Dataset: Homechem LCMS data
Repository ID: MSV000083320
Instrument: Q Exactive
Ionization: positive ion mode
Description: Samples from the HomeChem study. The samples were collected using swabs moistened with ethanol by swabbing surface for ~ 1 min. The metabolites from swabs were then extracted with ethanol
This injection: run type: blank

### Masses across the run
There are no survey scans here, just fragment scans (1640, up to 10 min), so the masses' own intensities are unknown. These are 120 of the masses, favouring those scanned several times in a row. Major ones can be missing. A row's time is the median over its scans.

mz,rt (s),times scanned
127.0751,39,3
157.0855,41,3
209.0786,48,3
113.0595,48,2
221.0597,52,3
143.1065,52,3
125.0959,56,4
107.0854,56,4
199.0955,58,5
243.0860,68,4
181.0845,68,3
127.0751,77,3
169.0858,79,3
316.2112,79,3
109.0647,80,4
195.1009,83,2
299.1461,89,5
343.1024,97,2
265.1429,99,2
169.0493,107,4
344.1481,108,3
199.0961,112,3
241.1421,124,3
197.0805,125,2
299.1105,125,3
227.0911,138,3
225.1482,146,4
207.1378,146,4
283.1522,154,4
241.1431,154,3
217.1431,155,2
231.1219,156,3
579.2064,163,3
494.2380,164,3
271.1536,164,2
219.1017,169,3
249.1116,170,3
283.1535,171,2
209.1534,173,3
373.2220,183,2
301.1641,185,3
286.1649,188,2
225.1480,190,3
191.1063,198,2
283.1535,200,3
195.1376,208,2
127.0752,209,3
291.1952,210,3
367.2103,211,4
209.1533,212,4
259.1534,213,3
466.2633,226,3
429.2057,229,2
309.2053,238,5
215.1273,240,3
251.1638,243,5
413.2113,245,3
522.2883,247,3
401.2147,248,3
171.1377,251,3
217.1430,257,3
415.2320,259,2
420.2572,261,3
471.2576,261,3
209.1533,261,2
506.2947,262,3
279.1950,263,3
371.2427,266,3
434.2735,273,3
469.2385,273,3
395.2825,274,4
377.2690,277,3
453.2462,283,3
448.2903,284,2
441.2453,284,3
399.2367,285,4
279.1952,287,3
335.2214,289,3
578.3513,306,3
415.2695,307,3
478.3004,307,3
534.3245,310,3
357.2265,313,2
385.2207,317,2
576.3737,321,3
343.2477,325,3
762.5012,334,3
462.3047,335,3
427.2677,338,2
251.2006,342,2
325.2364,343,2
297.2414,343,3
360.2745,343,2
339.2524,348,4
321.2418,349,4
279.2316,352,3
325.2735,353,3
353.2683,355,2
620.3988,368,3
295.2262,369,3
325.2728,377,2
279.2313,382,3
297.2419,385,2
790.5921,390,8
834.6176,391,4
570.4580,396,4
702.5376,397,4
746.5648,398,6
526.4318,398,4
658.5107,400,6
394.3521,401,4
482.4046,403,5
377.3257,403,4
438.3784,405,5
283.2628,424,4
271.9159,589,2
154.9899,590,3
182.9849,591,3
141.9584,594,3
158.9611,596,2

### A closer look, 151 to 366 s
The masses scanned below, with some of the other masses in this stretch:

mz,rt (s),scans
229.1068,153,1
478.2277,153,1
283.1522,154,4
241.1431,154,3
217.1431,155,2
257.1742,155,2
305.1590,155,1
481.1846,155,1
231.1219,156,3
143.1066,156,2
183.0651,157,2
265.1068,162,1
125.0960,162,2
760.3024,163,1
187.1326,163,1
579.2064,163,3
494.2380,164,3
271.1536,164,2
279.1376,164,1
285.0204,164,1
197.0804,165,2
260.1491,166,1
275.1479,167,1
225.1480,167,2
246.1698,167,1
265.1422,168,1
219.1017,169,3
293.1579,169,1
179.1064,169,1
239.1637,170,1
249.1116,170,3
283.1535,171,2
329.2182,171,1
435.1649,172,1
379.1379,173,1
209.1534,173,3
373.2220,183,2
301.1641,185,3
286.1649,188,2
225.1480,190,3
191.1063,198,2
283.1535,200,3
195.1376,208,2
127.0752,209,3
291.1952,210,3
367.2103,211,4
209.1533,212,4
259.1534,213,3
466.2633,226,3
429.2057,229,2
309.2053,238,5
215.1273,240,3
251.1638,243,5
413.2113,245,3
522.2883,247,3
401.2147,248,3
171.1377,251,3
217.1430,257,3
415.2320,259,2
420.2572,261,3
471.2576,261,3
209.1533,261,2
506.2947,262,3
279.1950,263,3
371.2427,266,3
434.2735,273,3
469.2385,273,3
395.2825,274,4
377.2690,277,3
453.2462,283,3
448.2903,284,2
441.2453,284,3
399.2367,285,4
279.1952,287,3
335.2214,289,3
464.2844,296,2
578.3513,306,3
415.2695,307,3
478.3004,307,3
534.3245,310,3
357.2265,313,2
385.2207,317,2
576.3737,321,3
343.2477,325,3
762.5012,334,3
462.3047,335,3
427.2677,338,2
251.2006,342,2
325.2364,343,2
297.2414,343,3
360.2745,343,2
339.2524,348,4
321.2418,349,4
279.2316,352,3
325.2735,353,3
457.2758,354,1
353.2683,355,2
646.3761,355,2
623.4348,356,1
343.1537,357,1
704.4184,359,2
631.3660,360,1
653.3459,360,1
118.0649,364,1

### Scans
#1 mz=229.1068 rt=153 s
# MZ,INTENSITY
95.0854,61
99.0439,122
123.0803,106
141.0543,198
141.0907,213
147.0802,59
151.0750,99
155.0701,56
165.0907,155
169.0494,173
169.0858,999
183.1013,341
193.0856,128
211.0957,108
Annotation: Composition C11H17O5+; not identified further. (p = 1.00).
Annotated peaks: 95.0854: C7H11+ (C4H6O5 lost); 99.0439: C5H7O2+ (C6H10O3 lost); 141.0543: C7H9O3+ (C4H8O2 lost); 141.0907: C8H13O2+ (C3H4O3 lost); 147.0802: C10H11O+; 151.0750: C9H11O2+ (C2H6O3 lost); 155.0701: C8H11O3+ (C3H6O2 lost); 165.0907: C10H13O2+ (CH2O2 + H2O lost); 169.0494: C8H9O4+ (C3H8O lost); 169.0858: C9H13O3+ (C2H4O2 lost); 183.1013: C10H15O3+ (CH2O2 lost); 193.0856: C11H13O3+ (2 H2O lost); 211.0957: C11H15O4+ (H2O lost)

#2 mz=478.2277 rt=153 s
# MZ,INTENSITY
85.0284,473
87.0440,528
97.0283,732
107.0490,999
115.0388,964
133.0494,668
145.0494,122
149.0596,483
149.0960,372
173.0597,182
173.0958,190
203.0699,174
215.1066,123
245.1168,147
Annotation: Level 2: C21H32O11 | [M+NH4]+ | CC(CCc1ccc(O)cc1)OC1OC(COC2OCC(O)(CO)C2O)C(O)C(O)C1O No standard was run, so an isomer is possible.
Annotated peaks: 85.0284: C4H5O2+; 87.0440: C4H7O2+; 97.0283: C5H5O2+; 107.0490: C7H7O+; 115.0388: C5H7O3+; 133.0494: C5H9O4+; 145.0494: C6H9O4+; 149.0596: C9H9O2+; 173.0597: C11H9O2+; 173.0958: C12H13O+; 203.0699: C12H11O3+; 215.1066: C14H15O2+; 245.1168: C15H17O3+

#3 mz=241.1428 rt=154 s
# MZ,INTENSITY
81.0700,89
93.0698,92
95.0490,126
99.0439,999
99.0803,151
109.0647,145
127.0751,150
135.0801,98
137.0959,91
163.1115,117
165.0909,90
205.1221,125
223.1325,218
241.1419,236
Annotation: Composition C13H21O4+; not identified further. (p = 0.99).
Chance of each structure for C13H20O4 [M+H]+: tridecane-2,5,8,11-tetrone, CCC(=O)CCC(=O)CCC(=O)CCC(C)=O 0.10; tridecane-2,5,8,12-tetrone, CC(=O)CCCC(=O)CCC(=O)CCC(C)=O 0.06; tridecane-2,5,9,12-tetrone, CC(=O)CCC(=O)CCCC(=O)CCC(C)=O 0.06; something else 0.78
Annotated peaks: 81.0700: C6H9+ (C7H12O4 lost); 93.0698: C7H9+ (C6H12O4 lost); 95.0490: C6H7O+ (C7H14O3 lost); 99.0439: C5H7O2+ (C8H14O2 lost); 99.0803: C6H11O+ (C7H10O3 lost); 109.0647: C7H9O+ (C6H12O3 lost); 127.0751: C7H11O2+ (C6H10O2 lost); 137.0959: C9H13O+ (C4H8O3 lost); 163.1115: C11H15O+ (C2H6O3 lost); 165.0909: C10H13O2+ (C3H8O2 lost); 205.1221: C13H17O2+ (2 H2O lost); 223.1325: C13H19O3+ (H2O lost); 241.1419: precursor

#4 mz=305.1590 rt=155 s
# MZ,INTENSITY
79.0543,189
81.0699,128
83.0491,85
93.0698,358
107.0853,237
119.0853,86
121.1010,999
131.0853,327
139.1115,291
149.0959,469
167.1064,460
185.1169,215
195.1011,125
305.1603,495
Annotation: C14H25O7+; most likely C14H24O7 as [M+H]+. No structure assigned. (p = 0.81).
Annotated peaks: 79.0543: C6H7+; 81.0699: C6H9+; 83.0491: C5H7O+; 93.0698: C7H9+; 107.0853: C8H11+ (C6H14O7 lost); 119.0853: C9H11+; 131.0853: C10H11+; 139.1115: C9H15O+ (C5H10O6 lost); 167.1064: C10H15O2+ (C4H10O5 lost); 185.1169: C10H17O3+ (C4H8O4 lost); 195.1011: C11H15O3+; 305.1603: precursor

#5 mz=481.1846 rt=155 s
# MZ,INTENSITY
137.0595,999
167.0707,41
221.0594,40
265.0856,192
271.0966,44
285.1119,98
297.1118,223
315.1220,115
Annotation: Tentative composition C27H29O8+. (p = 0.86).
Annotated peaks: 137.0595: C8H9O2+; 167.0707: C9H11O3+; 221.0594: C15H9O2+; 265.0856: C17H13O3+; 271.0966: C16H15O4+; 285.1119: C17H17O4+ (C10H12O4 lost); 297.1118: C18H17O4+ (C9H12O4 lost); 315.1220: C18H19O5+ (C9H10O3 lost)

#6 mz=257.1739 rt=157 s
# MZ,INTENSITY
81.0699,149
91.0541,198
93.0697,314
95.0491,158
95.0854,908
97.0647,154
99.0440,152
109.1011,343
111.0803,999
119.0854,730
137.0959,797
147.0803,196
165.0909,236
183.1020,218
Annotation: Composition C14H25O4+; not identified further. (p = 0.96).
Annotated peaks: 81.0699: C6H9+ (C8H16O4 lost); 91.0541: C7H7+; 93.0697: C7H9+ (C7H16O4 lost); 95.0491: C6H7O+ (C8H18O3 lost); 95.0854: C7H11+ (C7H14O4 lost); 97.0647: C6H9O+ (C8H16O3 lost); 99.0440: C5H7O2+ (C9H18O2 lost); 109.1011: C8H13+ (C6H12O4 lost); 111.0803: C7H11O+ (C7H14O3 lost); 119.0854: C9H11+; 137.0959: C9H13O+ (C5H12O3 lost); 183.1020: C10H15O3+ (C4H10O lost)

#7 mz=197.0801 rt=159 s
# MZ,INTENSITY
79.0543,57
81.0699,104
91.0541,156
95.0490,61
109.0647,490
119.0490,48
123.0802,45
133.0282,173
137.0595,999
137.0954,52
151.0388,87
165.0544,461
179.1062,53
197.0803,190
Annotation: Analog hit: 1-(2-hydroxy-4,6-dimethoxyphenyl)-2-methoxyethan-1-one | COCC(=O)c1c(O)cc(OC)cc1OC | [M+H]+ | delta -30.0106 | -CH2O. So [M+H]+ of C10H12O4. The link is tentative.
Annotated peaks: 79.0543: C6H7+ (C4H6O4 lost); 81.0699: C6H9+ (C4H4O4 lost); 91.0541: C7H7+ (C3H6O4 lost); 95.0490: C6H7O+ (C4H6O3 lost); 109.0647: C7H9O+ (C3H4O3 lost); 133.0282: C8H5O2+; 137.0595: C8H9O2+ (C2H4O2 lost); 151.0388: C8H7O3+ (C2H6O lost); 165.0544: C9H9O3+ (CH4O lost); 197.0803: precursor

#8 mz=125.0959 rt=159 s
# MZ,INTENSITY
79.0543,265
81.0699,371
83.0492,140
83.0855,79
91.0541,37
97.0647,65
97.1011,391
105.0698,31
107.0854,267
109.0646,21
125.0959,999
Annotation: Composition C8H13O+; not identified further. May be an in-source fragment. (p = 1.00).
Annotated peaks: 79.0543: C6H7+ (C2H6O lost); 81.0699: C6H9+ (C2H4O lost); 83.0492: C5H7O+ (C3H6 lost); 83.0855: C6H11+ (C2H2O lost); 91.0541: C7H7+; 97.0647: C6H9O+ (C2H4 lost); 97.1011: C7H13+ (CO lost); 107.0854: C8H11+ (H2O lost); 109.0646: C7H9O+ (CH4 lost)

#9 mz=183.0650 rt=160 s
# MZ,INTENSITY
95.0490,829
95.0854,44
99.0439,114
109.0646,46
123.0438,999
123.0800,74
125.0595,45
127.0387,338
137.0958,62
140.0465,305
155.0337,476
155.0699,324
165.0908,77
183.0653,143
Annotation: C9H11O4+; most likely C9H10O4 as [M+H]+. No structure assigned. (p = 0.95).
Chance of each structure for C9H10O4 [M+H]+: Syringaldehyde, COc1cc(C=O)cc(OC)c1O 0.23; 3-ethyl-2-hydroxy-5-methoxycyclohexa-2,5-diene-1,4-dione, CCC1=C(O)C(=O)C=C(OC)C1=O 0.13; 2-ethoxy-5-methoxycyclohexa-2,5-diene-1,4-dione, CCOC1=CC(=O)C(OC)=CC1=O 0.12; 2-ethoxy-6-methoxycyclohexa-2,5-diene-1,4-dione, CCOC1=CC(=O)C=C(OC)C1=O 0.04; 4-methoxy-5-(oxolan-2-ylidene)furan-2-one, COC1=CC(=O)OC1=C1CCCO1 0.04; something else 0.44
Annotated peaks: 95.0490: C6H7O+ (C3H4O3 lost); 95.0854: C7H11+ (C2O4 lost); 99.0439: C5H7O2+ (C4H4O2 lost); 109.0646: C7H9O+ (C2H2O3 lost); 123.0438: C7H7O2+ (C2H4O2 lost); 125.0595: C7H9O2+ (C2H2O2 lost); 127.0387: C6H7O3+ (C3H4O lost); 140.0465: C7H8O3+•; 155.0337: C7H7O4+ (C2H4 lost); 155.0699: C8H11O3+ (CO lost); 183.0653: precursor

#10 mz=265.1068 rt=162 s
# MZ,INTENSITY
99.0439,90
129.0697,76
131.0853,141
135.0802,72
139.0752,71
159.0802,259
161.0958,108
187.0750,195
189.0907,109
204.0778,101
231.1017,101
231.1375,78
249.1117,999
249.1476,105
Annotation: The ion is best explained as C14H17O5+.
Annotated peaks: 99.0439: C5H7O2+ (C9H10O3 lost); 129.0697: C10H9+ (C4H8O5 lost); 131.0853: C10H11+ (C4H6O5 lost); 139.0752: C8H11O2+ (C6H6O3 lost); 159.0802: C11H11O+ (C3H6O4 lost); 161.0958: C11H13O+ (C3H4O4 lost); 187.0750: C12H11O2+ (C2H6O3 lost); 189.0907: C12H13O2+ (C2H4O3 lost); 204.0778: C12H12O3+•

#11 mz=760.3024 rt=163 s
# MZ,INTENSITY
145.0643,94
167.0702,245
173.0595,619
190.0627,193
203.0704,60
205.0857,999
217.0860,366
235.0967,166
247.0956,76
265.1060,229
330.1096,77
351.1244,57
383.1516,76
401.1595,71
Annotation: [M+NH4]+, C34H46O18, COc1cc(C2OCC3C(c4cc(OC)c(OC5OC(CO)C(O)C(O)C5O)c(OC)c4)OCC23)cc(OC)c1OC1OC(CO)C(O)C(O)C1O, Eleutheroside E [level 2] Regioisomers cannot be ruled out by MS2.
Annotated peaks: 167.0702: C9H11O3+; 173.0595: C11H9O2+; 190.0627: C11H10O3+•; 203.0704: C12H11O3+; 205.0857: C12H13O3+; 217.0860: C13H13O3+; 235.0967: C13H15O4+; 247.0956: C14H15O4+; 265.1060: C14H17O5+; 401.1595: C22H25O7+

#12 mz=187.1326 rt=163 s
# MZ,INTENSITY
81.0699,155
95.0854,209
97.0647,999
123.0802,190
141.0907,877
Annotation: C10H19O3+; most likely C10H18O3 as [M+H]+. No structure assigned. (p = 0.96).
Chance of each structure for C10H18O3 [M+H]+: ethyl 3-(oxan-3-yl)propanoate, CCOC(=O)CCC1CCCOC1 0.09; ethyl 2-(2-methyloxan-4-yl)acetate, CCOC(=O)CC1CCOC(C)C1 0.04; something else 0.87
Annotated peaks: 81.0699: C6H9+ (C4H10O3 lost); 95.0854: C7H11+ (C3H8O3 lost); 97.0647: C6H9O+ (C4H10O2 lost); 141.0907: C8H13O2+ (C2H6O lost)

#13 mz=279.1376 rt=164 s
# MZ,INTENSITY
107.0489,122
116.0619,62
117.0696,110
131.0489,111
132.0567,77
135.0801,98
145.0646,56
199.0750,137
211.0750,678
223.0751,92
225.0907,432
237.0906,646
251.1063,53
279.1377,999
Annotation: Composition C19H19O2+; not identified further. (p = 0.99).
Annotated peaks: 107.0489: C7H7O+ (C12H12O lost); 117.0696: C9H9+ (C10H10O2 lost); 131.0489: C9H7O+ (C10H12O lost); 132.0567: C9H8O+•; 145.0646: C10H9O+ (C9H10O lost); 199.0750: C13H11O2+ (C6H8 lost); 211.0750: C14H11O2+ (C5H8 lost); 223.0751: C15H11O2+ (C4H8 lost); 225.0907: C15H13O2+ (C4H6 lost); 237.0906: C16H13O2+ (C3H6 lost); 251.1063: C17H15O2+ (C2H4 lost); 279.1377: precursor

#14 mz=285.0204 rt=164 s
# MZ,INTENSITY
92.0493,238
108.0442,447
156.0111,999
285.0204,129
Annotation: Level 2: Sulfachloropyridazine | C10H9ClN4O2S | [M+H]+ | Nc1ccc(S(=O)(=O)Nc2ccc(Cl)nn2)cc1.
Annotated peaks: 92.0493: C6H6N+ (piece *c1ccc(N)cc1); 108.0442: C6H6NO+ (C4H4ClN3OS lost); 156.0111: C6H6NO2S+ (piece *S(=O)(=O)c1ccc(N)cc1); 285.0204: precursor

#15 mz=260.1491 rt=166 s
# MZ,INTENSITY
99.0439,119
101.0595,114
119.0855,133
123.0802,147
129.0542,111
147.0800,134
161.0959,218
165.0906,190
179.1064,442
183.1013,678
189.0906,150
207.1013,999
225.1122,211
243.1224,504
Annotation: C12H22NO5+; most likely C12H18O5 as [M+NH4]+. No structure assigned. (p = 0.99).
Chance of each structure for C12H18O5 [M+NH4]+: O=C(O)CC1CCC2OC3CC2(CCC3O)O1 0.09; 8-hydroxy-2,7-dimethyldeca-2,4-dienedioic acid, CC(=CC=CCC(C)C(O)CC(=O)O)C(=O)O 0.04; something else 0.87
Annotated peaks: 99.0439: C5H7O2+ (C7H15NO3 lost); 101.0595: C5H9O2+ (C7H13NO3 lost); 119.0855: C9H11+; 129.0542: C6H9O3+ (C6H13NO2 lost); 147.0800: C10H11O+; 161.0959: C11H13O+; 165.0906: C10H13O2+; 179.1064: C11H15O2+; 183.1013: C10H15O3+ (C2H7NO2 lost); 189.0906: C12H13O2+; 207.1013: C12H15O3+ (2 H2O + NH3 lost); 225.1122: C12H17O4+ (H2O + NH3 lost); 243.1224: C12H19O5+ (NH3 lost)

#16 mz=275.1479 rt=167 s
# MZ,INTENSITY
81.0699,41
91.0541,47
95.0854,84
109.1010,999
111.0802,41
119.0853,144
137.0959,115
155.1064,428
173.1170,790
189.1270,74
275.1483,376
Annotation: Tentative composition C13H23O6+. (p = 0.88).
Annotated peaks: 81.0699: C6H9+ (C7H14O6 lost); 91.0541: C7H7+; 95.0854: C7H11+ (C6H12O6 lost); 109.1010: C8H13+ (C5H10O6 lost); 111.0802: C7H11O+ (C6H12O5 lost); 119.0853: C9H11+; 137.0959: C9H13O+ (C4H10O5 lost); 155.1064: C9H15O2+ (C4H8O4 lost); 173.1170: C9H17O3+ (C4H6O3 lost); 275.1483: precursor

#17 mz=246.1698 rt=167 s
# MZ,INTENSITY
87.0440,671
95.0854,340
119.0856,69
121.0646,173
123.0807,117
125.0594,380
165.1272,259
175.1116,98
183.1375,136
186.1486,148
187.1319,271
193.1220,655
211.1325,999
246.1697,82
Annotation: Composition C12H24NO4+; not identified further. (p = 1.00).
Annotated peaks: 87.0440: C4H7O2+ (C8H17NO2 lost); 95.0854: C7H11+ (C5H13NO4 lost); 119.0856: C9H11+; 121.0646: C8H9O+; 125.0594: C7H9O2+; 165.1272: C11H17O+; 175.1116: C12H15O+; 183.1375: C11H19O2+ (CH5NO2 lost); 186.1486: C10H20NO2+ (C2H4O2 lost); 187.1319: C10H19O3+ (C2H5NO lost); 193.1220: C12H17O2+ (2 H2O + NH3 lost); 211.1325: C12H19O3+ (H2O + NH3 lost); 246.1697: precursor

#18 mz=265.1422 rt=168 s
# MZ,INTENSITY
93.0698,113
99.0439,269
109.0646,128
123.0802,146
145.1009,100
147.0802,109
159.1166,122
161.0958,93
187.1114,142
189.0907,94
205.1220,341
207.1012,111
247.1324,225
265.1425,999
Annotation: Composition C15H21O4+; not identified further. (p = 1.00).
Annotated peaks: 93.0698: C7H9+ (C8H12O4 lost); 99.0439: C5H7O2+ (C10H14O2 lost); 109.0646: C7H9O+ (C8H12O3 lost); 145.1009: C11H13+ (C4H8O4 lost); 147.0802: C10H11O+ (C5H10O3 lost); 159.1166: C12H15+ (C3H6O4 lost); 161.0958: C11H13O+ (C4H8O3 lost); 187.1114: C13H15O+ (C2H6O3 lost); 189.0907: C12H13O2+ (C3H8O2 lost); 205.1220: C13H17O2+ (C2H4O2 lost); 207.1012: C12H15O3+ (C3H6O lost); 247.1324: C15H19O3+ (H2O lost); 265.1425: precursor

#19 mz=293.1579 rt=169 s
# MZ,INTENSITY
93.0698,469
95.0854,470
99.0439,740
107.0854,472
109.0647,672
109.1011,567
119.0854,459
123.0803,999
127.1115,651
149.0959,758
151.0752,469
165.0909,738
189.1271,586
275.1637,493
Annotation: Tentatively the lipid MG 10:1;O3 (C13H24O7, [M+H]+). A better scan would help confirm this. (p = 0.64).
Annotated peaks: 93.0698: C7H9+; 95.0854: C7H11+ (C6H14O7 lost); 99.0439: C5H7O2+ (C8H18O5 lost); 107.0854: C8H11+; 109.0647: C7H9O+; 109.1011: C8H13+ (C5H12O7 lost); 119.0854: C9H11+; 127.1115: C8H15O+ (C5H10O6 lost); 151.0752: C9H11O2+; 165.0909: C10H13O2+

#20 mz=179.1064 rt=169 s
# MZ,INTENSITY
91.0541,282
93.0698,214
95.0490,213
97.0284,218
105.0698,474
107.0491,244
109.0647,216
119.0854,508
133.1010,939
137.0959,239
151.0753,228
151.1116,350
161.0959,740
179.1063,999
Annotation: Composition C11H15O2+; not identified further. (p = 1.00).
Annotated peaks: 91.0541: C7H7+ (C4H8O2 lost); 93.0698: C7H9+ (C4H6O2 lost); 95.0490: C6H7O+ (C5H8O lost); 97.0284: C5H5O2+ (C6H10 lost); 105.0698: C8H9+ (C3H6O2 lost); 107.0491: C7H7O+ (C4H8O lost); 109.0647: C7H9O+ (C4H6O lost); 119.0854: C9H11+ (C2H4O2 lost); 137.0959: C9H13O+ (C2H2O lost); 151.0753: C9H11O2+ (C2H4 lost); 151.1116: C10H15O+ (CO lost); 161.0959: C11H13O+ (H2O lost); 179.1063: precursor

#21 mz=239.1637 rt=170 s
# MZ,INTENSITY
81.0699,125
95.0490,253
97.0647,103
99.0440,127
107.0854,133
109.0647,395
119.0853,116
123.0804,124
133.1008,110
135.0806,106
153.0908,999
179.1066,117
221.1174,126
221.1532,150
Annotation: Composition C14H23O3+; not identified further. (p = 1.00).
Annotated peaks: 81.0699: C6H9+ (C8H14O3 lost); 95.0490: C6H7O+ (C8H16O2 lost); 97.0647: C6H9O+ (C8H14O2 lost); 99.0440: C5H7O2+ (C9H16O lost); 107.0854: C8H11+ (C6H12O3 lost); 109.0647: C7H9O+ (C7H14O2 lost); 119.0853: C9H11+ (C5H12O3 lost); 153.0908: C9H13O2+ (C5H10O lost); 179.1066: C11H15O2+ (C3H8O lost); 221.1532: C14H21O2+ (H2O lost)

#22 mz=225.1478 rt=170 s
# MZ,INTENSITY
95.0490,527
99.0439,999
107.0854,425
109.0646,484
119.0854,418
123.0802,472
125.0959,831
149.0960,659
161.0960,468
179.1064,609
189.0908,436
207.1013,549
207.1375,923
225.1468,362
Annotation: Composition C13H21O3+; not identified further. (p = 1.00).
Annotated peaks: 95.0490: C6H7O+ (C7H14O2 lost); 99.0439: C5H7O2+ (C8H14O lost); 107.0854: C8H11+ (C5H10O3 lost); 109.0646: C7H9O+ (C6H12O2 lost); 119.0854: C9H11+ (C4H10O3 lost); 161.0960: C11H13O+; 179.1064: C11H15O2+ (C2H6O lost); 207.1375: C13H19O2+ (H2O lost); 225.1468: precursor

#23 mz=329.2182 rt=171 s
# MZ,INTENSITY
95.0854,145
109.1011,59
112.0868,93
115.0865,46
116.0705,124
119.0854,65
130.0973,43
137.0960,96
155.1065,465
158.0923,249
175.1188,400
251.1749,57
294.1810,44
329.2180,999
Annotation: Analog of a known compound (CCCC=CC(=O)NC(CCCNC(=N)N)C(=O)O); mass difference +58.0419, +C3H6O. Likely C15H28N4O4, observed as [M+H]+. The link is tentative.
Annotated peaks: 112.0868: C5H10N3+; 115.0865: C5H11N2O+; 116.0705: C5H10NO2+; 130.0973: C5H12N3O+ (C10H17NO3 lost); 137.0960: C9H13O+ (C6H16N4O3 lost); 155.1065: C9H15O2+ (C6H14N4O2 lost); 158.0923: C6H12N3O2+ (C9H17NO2 lost); 175.1188: C6H15N4O2+ (C9H14O2 lost); 251.1749: C14H23N2O2+ (CH6N2O2 lost); 329.2180: precursor

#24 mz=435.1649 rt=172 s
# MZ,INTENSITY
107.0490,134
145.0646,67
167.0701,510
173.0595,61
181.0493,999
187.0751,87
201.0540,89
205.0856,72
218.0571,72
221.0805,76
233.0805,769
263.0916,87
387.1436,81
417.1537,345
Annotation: C22H27O9+; most likely C22H26O9 as [M+H]+. No structure assigned. (p = 0.99).
Chance of each structure for C22H26O9 [M+H]+: Ciwujiatone, COc1cc(C(=O)C2COC(c3cc(OC)c(O)c(OC)c3)C2CO)cc(OC)c1O 0.45; COc1cc(C2OCC3C2COC3(O)c2cc(OC)c(O)c(OC)c2)cc(OC)c1O (in silico) 0.03; something else 0.52
Annotated peaks: 107.0490: C7H7O+; 145.0646: C10H9O+; 167.0701: C9H11O3+; 173.0595: C11H9O2+; 181.0493: C9H9O4+; 187.0751: C12H11O2+; 201.0540: C12H9O3+; 205.0856: C12H13O3+; 221.0805: C12H13O4+; 233.0805: C13H13O4+; 263.0916: C14H15O5+ (C8H12O4 lost); 387.1436: C21H23O7+ (CH4O2 lost); 417.1537: C22H25O8+ (H2O lost)

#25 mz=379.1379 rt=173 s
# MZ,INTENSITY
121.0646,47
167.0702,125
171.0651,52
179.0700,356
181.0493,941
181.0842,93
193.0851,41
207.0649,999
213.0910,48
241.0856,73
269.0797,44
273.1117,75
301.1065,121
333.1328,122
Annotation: Composition C19H23O8+; not identified further. (p = 1.00).
Annotated peaks: 121.0646: C8H9O+; 167.0702: C9H11O3+; 171.0651: C8H11O4+; 179.0700: C10H11O3+; 181.0493: C9H9O4+ (C10H14O4 lost); 193.0851: C11H13O3+ (C8H10O5 lost); 207.0649: C11H11O4+ (C8H12O4 lost); 213.0910: C14H13O2+ (C5H10O6 lost); 241.0856: C15H13O3+ (C4H10O5 lost); 269.0797: C16H13O4+; 273.1117: C16H17O4+ (C3H6O4 lost); 301.1065: C17H17O5+ (C2H6O3 lost); 333.1328: C18H21O6+ (CH2O2 lost)

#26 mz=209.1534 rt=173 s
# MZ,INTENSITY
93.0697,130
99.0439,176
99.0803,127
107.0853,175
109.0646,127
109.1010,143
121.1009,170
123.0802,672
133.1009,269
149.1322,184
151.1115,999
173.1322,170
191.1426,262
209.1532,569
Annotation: Composition C13H21O2+; not identified further. (p = 1.00).
Annotated peaks: 93.0697: C7H9+ (C6H12O2 lost); 99.0439: C5H7O2+ (C8H14 lost); 99.0803: C6H11O+ (C7H10O lost); 107.0853: C8H11+ (C5H10O2 lost); 109.0646: C7H9O+ (C6H12O lost); 109.1010: C8H13+ (C5H8O2 lost); 149.1322: C11H17+ (C2H4O2 lost); 151.1115: C10H15O+ (C3H6O lost); 173.1322: C13H17+ (2 H2O lost); 191.1426: C13H19O+ (H2O lost); 209.1532: precursor

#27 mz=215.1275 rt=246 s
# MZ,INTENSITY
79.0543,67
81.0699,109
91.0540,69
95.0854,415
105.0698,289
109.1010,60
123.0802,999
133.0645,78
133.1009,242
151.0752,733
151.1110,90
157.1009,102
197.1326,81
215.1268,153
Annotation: Composition C11H19O4+; not identified further. (p = 1.00).
Annotated peaks: 79.0543: C6H7+ (C5H12O4 lost); 81.0699: C6H9+ (C5H10O4 lost); 91.0540: C7H7+; 95.0854: C7H11+ (C4H8O4 lost); 105.0698: C8H9+; 109.1010: C8H13+ (C3H6O4 lost); 133.0645: C9H9O+; 151.0752: C9H11O2+; 151.1110: C10H15O+ (CH2O2 + H2O lost); 215.1268: precursor

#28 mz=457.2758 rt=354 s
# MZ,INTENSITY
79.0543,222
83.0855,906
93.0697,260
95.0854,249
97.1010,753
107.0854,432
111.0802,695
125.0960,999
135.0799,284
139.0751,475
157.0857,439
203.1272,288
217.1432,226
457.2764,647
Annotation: Tentative formulas, best first: C22H42NaO8+, score 0.17. Low-mass fragments fit 157.0857 C8H13O3+, 111.0802 C7H11O+, 107.0854 C8H11+, 97.1010 C7H13+, 95.0854 C7H11+, 93.0697 C7H9+, 83.0855 C6H11+, 79.0543 C6H7+.

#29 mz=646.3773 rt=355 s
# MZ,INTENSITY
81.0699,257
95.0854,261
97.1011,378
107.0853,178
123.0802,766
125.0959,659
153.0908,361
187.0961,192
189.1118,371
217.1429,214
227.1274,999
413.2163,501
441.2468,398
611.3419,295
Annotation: C32H56NO12+; most likely C32H52O12 as [M+NH4]+. No structure assigned. (p = 0.80).
Annotated peaks: 81.0699: C6H9+; 95.0854: C7H11+; 97.1011: C7H13+; 107.0853: C8H11+; 153.0908: C9H13O2+; 187.0961: C9H15O4+; 189.1118: C9H17O4+; 217.1429: C11H21O4+; 227.1274: C12H19O4+; 413.2163: C21H33O8+; 441.2468: C23H37O8+; 611.3419: C32H51O11+ (H2O + NH3 lost)

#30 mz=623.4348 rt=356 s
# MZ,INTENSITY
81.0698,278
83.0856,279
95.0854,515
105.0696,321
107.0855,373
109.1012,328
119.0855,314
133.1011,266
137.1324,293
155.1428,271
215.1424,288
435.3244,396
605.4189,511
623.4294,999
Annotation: Low-mass fragments fit 155.1428 C10H19O+, 137.1324 C10H17+, 119.0855 C9H11+, 109.1012 C8H13+, 107.0855 C8H11+, 105.0696 C8H9+, 95.0854 C7H11+, 83.0856 C6H11+, 81.0698 C6H9+.

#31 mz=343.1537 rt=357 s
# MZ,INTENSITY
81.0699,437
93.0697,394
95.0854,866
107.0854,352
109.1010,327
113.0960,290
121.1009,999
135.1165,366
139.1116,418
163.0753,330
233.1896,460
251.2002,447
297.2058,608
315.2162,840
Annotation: Tentative composition C20H23O5+. A better scan would help confirm this. (p = 0.86).
Annotated peaks: 81.0699: C6H9+; 93.0697: C7H9+; 95.0854: C7H11+; 107.0854: C8H11+; 109.1010: C8H13+; 113.0960: C7H13O+; 135.1165: C10H15+; 139.1116: C9H15O+; 163.0753: C10H11O2+ (C10H12O3 lost)

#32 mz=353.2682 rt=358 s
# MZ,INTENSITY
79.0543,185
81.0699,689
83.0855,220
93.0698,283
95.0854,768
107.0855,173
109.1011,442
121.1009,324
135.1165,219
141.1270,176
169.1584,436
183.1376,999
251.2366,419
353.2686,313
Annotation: Tentatively the lipid MG 18:2;O (C21H38O5, [M+H-H2O]+). (p = 0.55).
Annotated peaks: 79.0543: C6H7+; 81.0699: C6H9+; 83.0855: C6H11+; 93.0698: C7H9+; 95.0854: C7H11+; 107.0855: C8H11+; 109.1011: C8H13+; 135.1165: C10H15+; 141.1270: C9H17O+; 169.1584: C11H21O+ (C10H16O3 lost); 183.1376: C11H19O2+ (C10H18O2 lost); 251.2366: C17H31O+ (C4H6O3 lost); 353.2686: precursor

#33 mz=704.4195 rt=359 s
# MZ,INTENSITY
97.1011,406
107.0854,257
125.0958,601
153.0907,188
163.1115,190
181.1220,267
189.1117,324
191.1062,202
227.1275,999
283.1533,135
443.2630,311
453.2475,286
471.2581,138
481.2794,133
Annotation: Tentative formulas, best first: C35H62NO13+, score 0.51. The first would be C35H58O13 as [M+NH4]+. If C35H62NO13+: assigned ions: 481.2794 C26H41O8+, 471.2581 C24H39O9+, 453.2475 C24H37O8+, 443.2630 C23H39O8+, 283.1533 C15H23O5+, 227.1275 C12H19O4+, 191.1062 C12H15O2+, 189.1117 C9H17O4+, 181.1220 C11H17O2+, 163.1115 C11H15O+, 153.0907 C9H13O2+, 107.0854 C8H11+, 97.1011 C7H13+.

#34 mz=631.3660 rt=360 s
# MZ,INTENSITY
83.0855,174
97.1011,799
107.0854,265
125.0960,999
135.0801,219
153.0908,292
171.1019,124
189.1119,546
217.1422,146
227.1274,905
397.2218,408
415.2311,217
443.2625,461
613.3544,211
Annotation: C32H55O12+; most likely C32H54O12 as [M+H]+. No structure assigned. (p = 0.81).
Annotated peaks: 83.0855: C6H11+; 97.1011: C7H13+; 107.0854: C8H11+; 153.0908: C9H13O2+; 171.1019: C9H15O3+; 189.1119: C9H17O4+; 217.1422: C11H21O4+; 227.1274: C12H19O4+; 397.2218: C21H33O7+; 415.2311: C21H35O8+; 443.2625: C23H39O8+ (C9H16O4 lost)

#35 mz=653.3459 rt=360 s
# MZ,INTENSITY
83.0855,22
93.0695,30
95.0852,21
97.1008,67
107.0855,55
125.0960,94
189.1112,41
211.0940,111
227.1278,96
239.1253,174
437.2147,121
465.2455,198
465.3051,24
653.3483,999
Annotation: Appears at about the same time as scan 34, and together they fit one molecule, C32H54O12, as [M+H]+ there and [M+Na]+ here. The ion is then C32H54NaO12+.
Chance of each structure for C32H54O12 [M+Na]+: CCOC(=O)CCCCCCCC(=O)OCC(COC(=O)CCCCCCCC(=O)O)OC(=O)CCCCCCCC(=O)O (in silico) 0.11; something else 0.89
Annotated peaks: 83.0855: C6H11+; 93.0695: C7H9+; 95.0852: C7H11+; 97.1008: C7H13+; 107.0855: C8H11+; 189.1112: C9H17O4+; 211.0940: C9H16NaO4+; 227.1278: C12H19O4+; 239.1253: C11H20NaO4+; 465.3051: C23H45O9+ (C9H9NaO3 lost); 653.3483: precursor

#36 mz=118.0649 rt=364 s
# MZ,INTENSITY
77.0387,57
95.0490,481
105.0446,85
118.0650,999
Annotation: Tentative composition C8H8N+.

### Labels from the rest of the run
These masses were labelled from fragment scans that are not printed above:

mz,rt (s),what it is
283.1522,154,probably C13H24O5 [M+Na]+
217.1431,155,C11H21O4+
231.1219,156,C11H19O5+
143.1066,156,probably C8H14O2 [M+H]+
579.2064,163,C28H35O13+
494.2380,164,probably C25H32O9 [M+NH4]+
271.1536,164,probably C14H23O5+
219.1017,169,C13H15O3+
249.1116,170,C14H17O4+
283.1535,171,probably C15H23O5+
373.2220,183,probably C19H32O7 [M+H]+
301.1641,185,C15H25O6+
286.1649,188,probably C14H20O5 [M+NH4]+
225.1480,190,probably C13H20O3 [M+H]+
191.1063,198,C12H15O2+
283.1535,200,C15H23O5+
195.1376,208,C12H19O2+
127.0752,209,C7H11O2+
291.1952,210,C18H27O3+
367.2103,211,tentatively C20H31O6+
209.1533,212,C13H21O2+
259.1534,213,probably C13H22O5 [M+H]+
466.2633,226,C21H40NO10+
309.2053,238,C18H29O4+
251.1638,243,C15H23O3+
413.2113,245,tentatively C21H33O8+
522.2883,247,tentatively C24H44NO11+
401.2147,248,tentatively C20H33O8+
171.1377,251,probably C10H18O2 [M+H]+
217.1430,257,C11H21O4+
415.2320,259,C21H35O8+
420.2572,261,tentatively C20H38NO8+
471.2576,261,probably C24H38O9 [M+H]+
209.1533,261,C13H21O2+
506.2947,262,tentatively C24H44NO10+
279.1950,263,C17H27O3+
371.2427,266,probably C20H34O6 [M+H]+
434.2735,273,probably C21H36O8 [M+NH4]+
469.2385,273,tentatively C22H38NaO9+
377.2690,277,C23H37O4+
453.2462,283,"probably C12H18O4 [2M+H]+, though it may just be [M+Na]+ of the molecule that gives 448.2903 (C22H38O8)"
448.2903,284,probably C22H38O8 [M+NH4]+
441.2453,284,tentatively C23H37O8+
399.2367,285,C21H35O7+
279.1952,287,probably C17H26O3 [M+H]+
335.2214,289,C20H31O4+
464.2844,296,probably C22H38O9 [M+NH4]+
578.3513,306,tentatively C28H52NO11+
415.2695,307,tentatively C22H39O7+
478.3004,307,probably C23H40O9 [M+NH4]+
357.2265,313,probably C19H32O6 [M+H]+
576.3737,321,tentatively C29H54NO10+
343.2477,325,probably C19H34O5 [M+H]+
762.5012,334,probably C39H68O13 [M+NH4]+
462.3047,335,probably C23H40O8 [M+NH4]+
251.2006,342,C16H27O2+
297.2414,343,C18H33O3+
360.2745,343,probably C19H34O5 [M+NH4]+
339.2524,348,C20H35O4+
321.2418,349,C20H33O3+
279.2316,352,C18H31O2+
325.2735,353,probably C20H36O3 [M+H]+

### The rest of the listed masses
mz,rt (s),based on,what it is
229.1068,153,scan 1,C11H17O5+
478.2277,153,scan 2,"putatively CC(CCc1ccc(O)cc1)OC1OC(COC2OCC(O)(CO)C2O)C(O)C(O)C1O or an isomer, C21H32O11 [M+NH4]+"
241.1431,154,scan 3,C13H21O4+
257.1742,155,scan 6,C14H25O4+
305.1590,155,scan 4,probably C14H24O7 [M+H]+
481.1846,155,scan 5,tentatively C27H29O8+
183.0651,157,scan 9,probably C9H10O4 [M+H]+
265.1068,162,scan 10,C14H17O5+
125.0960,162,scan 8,C8H13O+
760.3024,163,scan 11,"putatively Eleutheroside E or an isomer, C34H46O18 [M+NH4]+"
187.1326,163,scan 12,probably C10H18O3 [M+H]+
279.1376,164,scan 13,C19H19O2+
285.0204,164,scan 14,"putatively Sulfachloropyridazine, C10H9ClN4O2S [M+H]+, often an added standard"
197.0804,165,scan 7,probably C10H12O4 [M+H]+
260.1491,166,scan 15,probably C12H18O5 [M+NH4]+
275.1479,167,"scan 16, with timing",probably [M+H-H2O]+ of the molecule that gives 293.1579 (tentatively MG 10:1;O3)
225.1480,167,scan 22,C13H21O3+
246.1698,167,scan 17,C12H24NO4+
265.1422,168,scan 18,C15H21O4+
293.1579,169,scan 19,"tentatively MG 10:1;O3, C13H24O7 [M+H]+"
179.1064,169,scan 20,C11H15O2+
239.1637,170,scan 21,C14H23O3+
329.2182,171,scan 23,probably C15H28N4O4 [M+H]+
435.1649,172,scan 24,probably C22H26O9 [M+H]+
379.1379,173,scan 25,C19H23O8+
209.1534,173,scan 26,C13H21O2+
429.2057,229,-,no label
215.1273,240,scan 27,C11H19O4+
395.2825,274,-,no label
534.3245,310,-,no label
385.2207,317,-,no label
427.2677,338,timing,probably [M+H-H2O]+ of the molecule that gives 462.3047 (C23H40O8)
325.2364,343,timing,probably [M+H-H2O]+ of the molecule that gives 360.2745 (C19H34O5)
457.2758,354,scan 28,no label
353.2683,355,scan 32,"tentatively MG 18:2;O, C21H38O5 [M+H-H2O]+"
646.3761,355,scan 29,probably C32H52O12 [M+NH4]+
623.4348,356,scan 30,no label
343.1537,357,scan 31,tentatively C20H23O5+
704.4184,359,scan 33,no label
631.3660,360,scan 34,probably C32H54O12 [M+H]+
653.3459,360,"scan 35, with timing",probably [M+Na]+ of the molecule that gives 631.3660 (C32H54O12)
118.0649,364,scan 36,tentatively C8H8N+

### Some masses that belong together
- At 169 s, 2 masses probably come from one molecule, tentatively MG 10:1;O3 (C13H24O7): 293.1579 [M+H]+ and 275.1479 [M+H-H2O]+.
- At 335 s, 2 masses probably come from one molecule, C23H40O8: 462.3047 [M+NH4]+ and 427.2677 [M+H-H2O]+.
- At 343 s, 2 masses probably come from one molecule, C19H34O5: 360.2745 [M+NH4]+ and 325.2364 [M+H-H2O]+.
- At 360 s, 2 masses probably come from one molecule, C32H54O12: 631.3660 [M+H]+ and 653.3459 [M+Na]+.